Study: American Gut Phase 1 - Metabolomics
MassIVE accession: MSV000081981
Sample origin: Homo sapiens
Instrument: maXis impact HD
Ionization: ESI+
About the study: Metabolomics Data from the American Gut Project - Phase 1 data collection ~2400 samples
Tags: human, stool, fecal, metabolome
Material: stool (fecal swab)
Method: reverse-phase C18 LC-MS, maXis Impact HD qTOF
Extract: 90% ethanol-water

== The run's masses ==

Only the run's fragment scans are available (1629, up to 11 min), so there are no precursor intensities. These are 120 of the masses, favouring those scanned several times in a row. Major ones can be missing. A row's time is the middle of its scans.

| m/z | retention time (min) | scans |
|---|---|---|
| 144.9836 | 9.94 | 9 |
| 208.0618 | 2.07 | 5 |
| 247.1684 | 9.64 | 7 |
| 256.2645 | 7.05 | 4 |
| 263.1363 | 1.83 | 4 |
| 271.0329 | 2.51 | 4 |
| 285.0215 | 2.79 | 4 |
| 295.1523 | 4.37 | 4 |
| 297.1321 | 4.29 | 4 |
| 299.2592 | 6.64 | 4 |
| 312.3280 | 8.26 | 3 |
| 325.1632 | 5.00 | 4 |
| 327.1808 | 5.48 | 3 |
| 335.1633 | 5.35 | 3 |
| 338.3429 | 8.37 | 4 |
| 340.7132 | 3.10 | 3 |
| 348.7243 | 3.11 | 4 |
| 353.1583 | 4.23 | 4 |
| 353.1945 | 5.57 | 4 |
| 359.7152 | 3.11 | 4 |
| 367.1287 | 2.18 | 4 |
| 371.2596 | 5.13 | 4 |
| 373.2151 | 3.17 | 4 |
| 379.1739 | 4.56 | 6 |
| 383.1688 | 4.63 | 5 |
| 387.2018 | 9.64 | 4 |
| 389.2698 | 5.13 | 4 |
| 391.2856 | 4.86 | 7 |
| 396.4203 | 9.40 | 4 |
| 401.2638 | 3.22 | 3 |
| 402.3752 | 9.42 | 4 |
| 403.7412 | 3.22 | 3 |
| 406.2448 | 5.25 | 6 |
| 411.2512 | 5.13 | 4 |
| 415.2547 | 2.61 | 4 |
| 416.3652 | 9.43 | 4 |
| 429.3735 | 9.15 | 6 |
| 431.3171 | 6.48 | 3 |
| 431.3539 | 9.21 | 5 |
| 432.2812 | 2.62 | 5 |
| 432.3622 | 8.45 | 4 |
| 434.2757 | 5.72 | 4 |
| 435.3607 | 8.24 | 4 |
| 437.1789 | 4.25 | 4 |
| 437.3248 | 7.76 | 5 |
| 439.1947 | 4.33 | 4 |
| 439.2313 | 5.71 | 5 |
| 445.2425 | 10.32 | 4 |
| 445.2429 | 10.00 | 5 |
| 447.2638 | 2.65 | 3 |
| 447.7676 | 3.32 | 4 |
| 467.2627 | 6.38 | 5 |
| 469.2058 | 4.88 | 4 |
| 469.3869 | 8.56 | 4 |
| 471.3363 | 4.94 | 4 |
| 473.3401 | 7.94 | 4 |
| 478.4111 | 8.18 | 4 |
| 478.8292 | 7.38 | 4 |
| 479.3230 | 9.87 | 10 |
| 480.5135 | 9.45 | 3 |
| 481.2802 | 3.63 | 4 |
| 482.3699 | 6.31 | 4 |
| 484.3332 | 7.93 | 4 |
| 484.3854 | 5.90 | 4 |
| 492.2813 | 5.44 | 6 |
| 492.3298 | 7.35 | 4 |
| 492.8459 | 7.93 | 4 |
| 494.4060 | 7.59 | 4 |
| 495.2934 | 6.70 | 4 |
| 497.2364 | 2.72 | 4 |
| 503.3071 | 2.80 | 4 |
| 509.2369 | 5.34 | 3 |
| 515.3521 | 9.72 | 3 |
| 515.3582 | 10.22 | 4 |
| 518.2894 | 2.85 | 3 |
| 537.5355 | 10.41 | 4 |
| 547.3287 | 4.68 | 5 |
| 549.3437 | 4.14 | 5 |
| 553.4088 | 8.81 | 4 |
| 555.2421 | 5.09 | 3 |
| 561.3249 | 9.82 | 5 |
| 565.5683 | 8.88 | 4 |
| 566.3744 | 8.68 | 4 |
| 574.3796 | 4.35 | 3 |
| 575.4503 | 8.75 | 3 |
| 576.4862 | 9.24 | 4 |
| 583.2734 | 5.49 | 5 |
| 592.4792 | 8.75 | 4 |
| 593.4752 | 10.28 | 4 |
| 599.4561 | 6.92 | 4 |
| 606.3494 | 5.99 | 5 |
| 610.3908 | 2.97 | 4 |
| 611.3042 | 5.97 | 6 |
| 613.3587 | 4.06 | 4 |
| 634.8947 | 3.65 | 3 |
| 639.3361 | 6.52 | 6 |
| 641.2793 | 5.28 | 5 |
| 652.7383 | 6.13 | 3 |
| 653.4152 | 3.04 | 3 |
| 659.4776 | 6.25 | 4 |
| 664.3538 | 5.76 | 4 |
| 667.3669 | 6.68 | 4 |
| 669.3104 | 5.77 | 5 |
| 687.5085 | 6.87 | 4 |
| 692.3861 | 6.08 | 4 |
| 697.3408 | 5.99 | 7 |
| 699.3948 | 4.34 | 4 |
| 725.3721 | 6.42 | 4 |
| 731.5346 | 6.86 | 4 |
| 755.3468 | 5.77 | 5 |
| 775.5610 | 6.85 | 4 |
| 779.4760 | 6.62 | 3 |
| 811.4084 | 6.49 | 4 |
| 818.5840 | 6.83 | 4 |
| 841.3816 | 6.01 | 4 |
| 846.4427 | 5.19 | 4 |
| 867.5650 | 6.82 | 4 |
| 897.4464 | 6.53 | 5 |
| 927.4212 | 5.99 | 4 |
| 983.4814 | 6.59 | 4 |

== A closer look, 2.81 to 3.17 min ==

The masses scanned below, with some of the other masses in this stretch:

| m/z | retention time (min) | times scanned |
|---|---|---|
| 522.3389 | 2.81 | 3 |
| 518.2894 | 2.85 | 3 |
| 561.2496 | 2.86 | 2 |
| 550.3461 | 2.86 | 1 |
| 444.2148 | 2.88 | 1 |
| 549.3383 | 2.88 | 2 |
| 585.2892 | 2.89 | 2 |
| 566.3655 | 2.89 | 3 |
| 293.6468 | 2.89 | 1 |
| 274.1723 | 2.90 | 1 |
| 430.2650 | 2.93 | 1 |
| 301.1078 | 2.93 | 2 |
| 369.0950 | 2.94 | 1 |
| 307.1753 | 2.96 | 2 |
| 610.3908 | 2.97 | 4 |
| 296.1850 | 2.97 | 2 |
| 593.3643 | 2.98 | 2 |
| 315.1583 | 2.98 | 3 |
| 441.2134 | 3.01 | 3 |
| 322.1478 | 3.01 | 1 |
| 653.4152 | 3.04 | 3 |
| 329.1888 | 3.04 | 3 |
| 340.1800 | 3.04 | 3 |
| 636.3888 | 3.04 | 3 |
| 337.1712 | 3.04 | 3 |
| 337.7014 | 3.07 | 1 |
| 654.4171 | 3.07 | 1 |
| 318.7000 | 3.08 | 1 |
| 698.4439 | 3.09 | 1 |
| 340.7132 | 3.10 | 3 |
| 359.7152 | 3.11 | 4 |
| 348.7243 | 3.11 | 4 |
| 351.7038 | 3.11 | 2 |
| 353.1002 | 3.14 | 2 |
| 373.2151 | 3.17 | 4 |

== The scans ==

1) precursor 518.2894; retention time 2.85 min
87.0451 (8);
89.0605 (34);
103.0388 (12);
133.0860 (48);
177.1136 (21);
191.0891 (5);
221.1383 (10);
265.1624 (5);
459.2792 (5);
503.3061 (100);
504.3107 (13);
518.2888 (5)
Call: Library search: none. No confident formula. By mass alone: 103.0388 C4H7O3+, 89.0605 C4H9O2+.

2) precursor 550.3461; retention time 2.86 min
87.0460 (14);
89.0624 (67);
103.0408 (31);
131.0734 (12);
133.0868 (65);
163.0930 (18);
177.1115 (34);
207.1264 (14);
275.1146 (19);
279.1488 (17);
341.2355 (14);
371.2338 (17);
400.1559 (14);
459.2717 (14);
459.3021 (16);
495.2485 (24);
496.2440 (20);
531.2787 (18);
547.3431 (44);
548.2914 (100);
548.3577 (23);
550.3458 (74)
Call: Tentative composition C23H52NO13+. This scan alone may not settle the call. Some main peaks are unassigned, so the spectrum may be mixed.

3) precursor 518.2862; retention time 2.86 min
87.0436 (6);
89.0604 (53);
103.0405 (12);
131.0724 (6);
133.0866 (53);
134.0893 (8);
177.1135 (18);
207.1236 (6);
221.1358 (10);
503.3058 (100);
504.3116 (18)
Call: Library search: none. No confident formula. By mass alone: 89.0604 C4H9O2+, 87.0436 C4H7O2+.

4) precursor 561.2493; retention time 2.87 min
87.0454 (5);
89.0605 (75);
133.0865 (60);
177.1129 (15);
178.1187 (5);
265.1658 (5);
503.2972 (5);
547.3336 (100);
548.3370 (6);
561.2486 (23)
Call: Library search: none. No confident formula. By mass alone: 89.0605 C4H9O2+.

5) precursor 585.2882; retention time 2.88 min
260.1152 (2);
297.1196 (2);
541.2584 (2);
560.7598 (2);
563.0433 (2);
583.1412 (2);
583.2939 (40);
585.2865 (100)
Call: Tentative composition C24H50KO13+. This scan alone may not settle the call.

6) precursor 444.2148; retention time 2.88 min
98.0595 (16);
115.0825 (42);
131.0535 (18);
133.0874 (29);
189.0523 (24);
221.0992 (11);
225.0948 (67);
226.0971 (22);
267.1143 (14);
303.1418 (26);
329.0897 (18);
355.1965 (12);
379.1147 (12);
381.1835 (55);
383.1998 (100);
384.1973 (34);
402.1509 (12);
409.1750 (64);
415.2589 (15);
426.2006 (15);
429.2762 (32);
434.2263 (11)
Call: Tentative composition C24H26N7O2+.

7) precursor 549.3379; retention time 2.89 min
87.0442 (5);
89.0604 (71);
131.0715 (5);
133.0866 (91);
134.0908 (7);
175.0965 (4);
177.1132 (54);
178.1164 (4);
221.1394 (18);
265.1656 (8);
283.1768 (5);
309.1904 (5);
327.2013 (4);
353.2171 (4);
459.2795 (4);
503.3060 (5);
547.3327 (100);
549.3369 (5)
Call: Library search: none. No confident formula. By mass alone: 89.0604 C4H9O2+, 87.0442 C4H7O2+.

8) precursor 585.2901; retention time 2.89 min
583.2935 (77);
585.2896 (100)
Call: Tentative composition C24H50KO13+. This scan alone may not settle the call.

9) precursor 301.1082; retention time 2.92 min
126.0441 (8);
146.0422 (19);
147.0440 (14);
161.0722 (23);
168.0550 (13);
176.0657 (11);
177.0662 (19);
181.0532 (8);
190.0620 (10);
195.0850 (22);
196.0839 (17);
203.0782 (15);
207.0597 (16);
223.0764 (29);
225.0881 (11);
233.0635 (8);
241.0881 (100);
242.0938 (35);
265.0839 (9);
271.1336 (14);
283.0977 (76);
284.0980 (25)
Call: Ion formula C17H17O5+; adduct and structure open. This scan alone may not settle the call.

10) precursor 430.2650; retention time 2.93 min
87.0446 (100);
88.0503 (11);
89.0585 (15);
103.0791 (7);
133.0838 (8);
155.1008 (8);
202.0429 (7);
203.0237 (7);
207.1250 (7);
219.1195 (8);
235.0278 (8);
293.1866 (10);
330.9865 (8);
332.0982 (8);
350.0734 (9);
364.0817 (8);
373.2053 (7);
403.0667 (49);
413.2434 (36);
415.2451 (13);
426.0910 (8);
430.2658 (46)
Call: Ion formula C18H40NO10+; adduct and structure open. This scan alone may not settle the call.

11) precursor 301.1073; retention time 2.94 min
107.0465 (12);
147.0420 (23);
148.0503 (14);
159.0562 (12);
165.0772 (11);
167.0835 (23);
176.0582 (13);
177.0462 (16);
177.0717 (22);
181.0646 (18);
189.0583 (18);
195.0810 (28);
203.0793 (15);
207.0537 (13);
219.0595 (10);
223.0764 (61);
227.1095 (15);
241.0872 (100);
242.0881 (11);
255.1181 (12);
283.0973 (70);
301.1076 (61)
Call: Ion formula C17H17O5+; adduct and structure open. This scan alone may not settle the call.

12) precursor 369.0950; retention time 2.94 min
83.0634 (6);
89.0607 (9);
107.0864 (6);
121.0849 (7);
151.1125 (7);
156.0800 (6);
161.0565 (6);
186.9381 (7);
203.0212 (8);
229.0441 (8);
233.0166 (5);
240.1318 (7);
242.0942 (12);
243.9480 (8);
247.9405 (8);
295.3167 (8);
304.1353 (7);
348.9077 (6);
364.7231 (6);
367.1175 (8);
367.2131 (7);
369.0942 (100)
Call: Tentative composition C18H18NaO7+. This scan alone may not settle the call.

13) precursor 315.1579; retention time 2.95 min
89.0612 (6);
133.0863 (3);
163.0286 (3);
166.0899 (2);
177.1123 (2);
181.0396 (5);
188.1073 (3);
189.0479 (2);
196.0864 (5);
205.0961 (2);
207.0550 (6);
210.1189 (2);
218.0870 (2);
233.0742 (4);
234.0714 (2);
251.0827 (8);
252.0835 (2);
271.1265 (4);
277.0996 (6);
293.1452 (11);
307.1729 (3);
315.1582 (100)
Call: Tentative composition C19H23O4+. This scan alone may not settle the call.

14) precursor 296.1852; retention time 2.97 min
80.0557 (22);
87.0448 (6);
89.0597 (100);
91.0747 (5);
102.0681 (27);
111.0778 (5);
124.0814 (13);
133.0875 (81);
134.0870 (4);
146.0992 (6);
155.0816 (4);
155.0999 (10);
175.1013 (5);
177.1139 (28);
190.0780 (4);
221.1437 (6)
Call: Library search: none. Formula candidates: C16H26NO4+, score 0.65. If right, neutral C16H25NO4, [M+H]+. Assuming C16H26NO4+: assigned ions: 91.0747 C4H11O2+, 87.0448 C4H7O2+.

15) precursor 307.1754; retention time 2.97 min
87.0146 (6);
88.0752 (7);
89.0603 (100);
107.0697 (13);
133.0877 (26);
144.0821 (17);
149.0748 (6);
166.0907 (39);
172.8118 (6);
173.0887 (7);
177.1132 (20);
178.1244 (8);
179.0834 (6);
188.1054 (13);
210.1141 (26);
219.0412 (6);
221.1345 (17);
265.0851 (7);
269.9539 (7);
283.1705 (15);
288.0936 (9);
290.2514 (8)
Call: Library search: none. No confident formula. By mass alone: 107.0697 C4H11O3+, 89.0603 C4H9O2+, 88.0752 C4H10NO+.

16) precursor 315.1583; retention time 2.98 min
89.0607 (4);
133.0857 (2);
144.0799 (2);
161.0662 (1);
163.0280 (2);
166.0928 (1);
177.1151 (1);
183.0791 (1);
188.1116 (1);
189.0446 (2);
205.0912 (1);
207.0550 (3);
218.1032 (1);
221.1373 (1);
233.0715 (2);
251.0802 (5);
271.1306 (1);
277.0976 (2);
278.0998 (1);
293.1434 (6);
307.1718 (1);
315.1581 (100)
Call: Tentative composition C19H23O4+. This scan alone may not settle the call.

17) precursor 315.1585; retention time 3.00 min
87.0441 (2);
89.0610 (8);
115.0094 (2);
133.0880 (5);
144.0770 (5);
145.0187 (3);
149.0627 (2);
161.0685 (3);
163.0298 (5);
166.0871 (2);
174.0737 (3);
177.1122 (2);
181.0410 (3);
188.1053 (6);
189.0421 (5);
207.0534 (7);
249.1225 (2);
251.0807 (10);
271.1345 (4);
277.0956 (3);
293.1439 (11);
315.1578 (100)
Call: Tentative composition C19H23O4+. This scan alone may not settle the call.

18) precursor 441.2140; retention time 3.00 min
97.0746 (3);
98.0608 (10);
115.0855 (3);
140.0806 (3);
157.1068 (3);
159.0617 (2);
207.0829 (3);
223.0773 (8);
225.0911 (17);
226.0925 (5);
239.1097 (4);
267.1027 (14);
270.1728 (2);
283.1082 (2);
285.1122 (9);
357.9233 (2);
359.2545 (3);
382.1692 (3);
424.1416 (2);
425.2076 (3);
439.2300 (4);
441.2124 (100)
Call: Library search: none. No confident formula. By mass alone: 115.0855 C5H11N2O+, 98.0608 C5H8NO+.

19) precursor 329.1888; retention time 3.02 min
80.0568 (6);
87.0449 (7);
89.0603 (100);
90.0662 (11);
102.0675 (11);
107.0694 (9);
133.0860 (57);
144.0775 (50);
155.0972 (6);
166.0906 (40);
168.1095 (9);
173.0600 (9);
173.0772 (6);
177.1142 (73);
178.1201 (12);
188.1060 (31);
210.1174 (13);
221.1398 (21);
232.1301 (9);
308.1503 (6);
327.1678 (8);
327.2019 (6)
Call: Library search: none. No confident formula. By mass alone: 107.0694 C4H11O3+, 89.0603 C4H9O2+.

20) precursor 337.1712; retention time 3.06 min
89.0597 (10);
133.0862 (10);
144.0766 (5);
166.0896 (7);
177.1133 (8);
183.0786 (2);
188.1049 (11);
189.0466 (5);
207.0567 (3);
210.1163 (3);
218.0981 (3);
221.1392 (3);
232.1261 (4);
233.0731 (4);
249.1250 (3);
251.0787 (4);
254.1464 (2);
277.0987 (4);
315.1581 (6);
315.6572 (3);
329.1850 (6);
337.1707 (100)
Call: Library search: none. No confident formula. By mass alone: 89.0597 C4H9O2+.

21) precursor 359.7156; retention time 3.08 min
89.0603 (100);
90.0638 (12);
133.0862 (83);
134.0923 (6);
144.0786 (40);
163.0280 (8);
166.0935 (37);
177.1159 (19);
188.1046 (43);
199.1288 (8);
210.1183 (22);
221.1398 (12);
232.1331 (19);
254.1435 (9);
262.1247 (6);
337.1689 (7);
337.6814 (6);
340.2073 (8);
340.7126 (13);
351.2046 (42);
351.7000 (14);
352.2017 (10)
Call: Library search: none. No confident formula. By mass alone: 89.0603 C4H9O2+.

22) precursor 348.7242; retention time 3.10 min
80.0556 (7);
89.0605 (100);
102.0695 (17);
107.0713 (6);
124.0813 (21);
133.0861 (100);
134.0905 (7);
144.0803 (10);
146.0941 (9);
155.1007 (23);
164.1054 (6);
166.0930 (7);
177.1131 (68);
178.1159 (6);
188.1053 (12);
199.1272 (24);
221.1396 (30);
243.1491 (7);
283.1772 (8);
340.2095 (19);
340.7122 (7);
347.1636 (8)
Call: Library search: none. No confident formula. By mass alone: 144.0803 C10H10N+, 89.0605 C4H9O2+.

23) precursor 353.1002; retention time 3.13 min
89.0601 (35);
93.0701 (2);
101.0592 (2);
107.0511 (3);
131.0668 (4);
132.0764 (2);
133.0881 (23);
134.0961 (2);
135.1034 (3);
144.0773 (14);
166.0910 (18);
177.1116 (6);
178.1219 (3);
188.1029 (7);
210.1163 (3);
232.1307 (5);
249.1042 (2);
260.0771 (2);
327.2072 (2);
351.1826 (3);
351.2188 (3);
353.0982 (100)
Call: Tentative composition C18H18NaO6+.

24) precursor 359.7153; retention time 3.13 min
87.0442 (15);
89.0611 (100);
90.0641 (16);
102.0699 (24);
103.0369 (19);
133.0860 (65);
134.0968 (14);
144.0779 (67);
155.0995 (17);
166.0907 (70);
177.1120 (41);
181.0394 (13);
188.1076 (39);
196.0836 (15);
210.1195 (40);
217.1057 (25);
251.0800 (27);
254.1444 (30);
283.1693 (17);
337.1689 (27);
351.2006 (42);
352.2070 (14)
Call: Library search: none. No confident formula. By mass alone: 134.0968 C9H12N+, 87.0442 C4H7O2+.

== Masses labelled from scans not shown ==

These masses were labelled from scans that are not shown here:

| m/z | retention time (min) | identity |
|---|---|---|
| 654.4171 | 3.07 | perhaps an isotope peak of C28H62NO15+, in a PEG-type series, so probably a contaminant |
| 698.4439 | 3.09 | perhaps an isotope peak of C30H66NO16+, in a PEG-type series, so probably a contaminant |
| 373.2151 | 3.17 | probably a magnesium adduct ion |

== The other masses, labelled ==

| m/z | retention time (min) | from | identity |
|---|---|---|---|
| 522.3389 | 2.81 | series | probably an ethoxylated polymer, one of a series 44.026 Da apart in neutral mass |
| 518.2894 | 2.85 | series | probably an ethoxylated polymer, one of a series 44.026 Da apart in neutral mass |
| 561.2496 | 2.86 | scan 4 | unknown |
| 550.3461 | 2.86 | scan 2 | tentatively C23H52NO13+ (the spectrum may be mixed) |
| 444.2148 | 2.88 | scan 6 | tentatively C24H26N7O2+ |
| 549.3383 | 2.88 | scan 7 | unknown |
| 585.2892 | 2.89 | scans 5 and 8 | tentatively C24H50KO13+ |
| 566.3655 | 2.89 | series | probably an ethoxylated polymer, one of a series 44.026 Da apart in neutral mass |
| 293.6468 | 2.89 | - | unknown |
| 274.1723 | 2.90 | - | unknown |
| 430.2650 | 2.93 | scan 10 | probably C18H40NO10+ |
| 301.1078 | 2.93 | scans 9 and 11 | probably C17H17O5+ |
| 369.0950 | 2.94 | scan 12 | tentatively C18H18NaO7+ |
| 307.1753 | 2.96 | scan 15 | unknown |
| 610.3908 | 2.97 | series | probably an ethoxylated polymer, one of a series 44.026 Da apart in neutral mass |
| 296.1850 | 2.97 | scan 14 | unknown |
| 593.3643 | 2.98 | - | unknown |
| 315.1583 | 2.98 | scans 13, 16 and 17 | tentatively C19H23O4+ |
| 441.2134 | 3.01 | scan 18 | unknown |
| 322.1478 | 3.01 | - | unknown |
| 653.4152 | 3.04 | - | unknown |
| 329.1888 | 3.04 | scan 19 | unknown |
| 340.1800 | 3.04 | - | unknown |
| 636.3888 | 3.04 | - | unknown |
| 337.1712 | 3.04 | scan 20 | unknown |
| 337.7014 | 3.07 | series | probably an ethoxylated polymer, one of a series 44.026 Da apart in neutral mass |
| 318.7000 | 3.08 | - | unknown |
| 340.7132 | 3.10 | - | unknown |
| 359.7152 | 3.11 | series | probably an ethoxylated polymer, one of a series 44.026 Da apart in neutral mass |
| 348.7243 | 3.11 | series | probably an ethoxylated polymer, one of a series 44.026 Da apart in neutral mass |
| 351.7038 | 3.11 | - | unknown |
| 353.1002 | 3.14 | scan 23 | tentatively C18H18NaO6+ |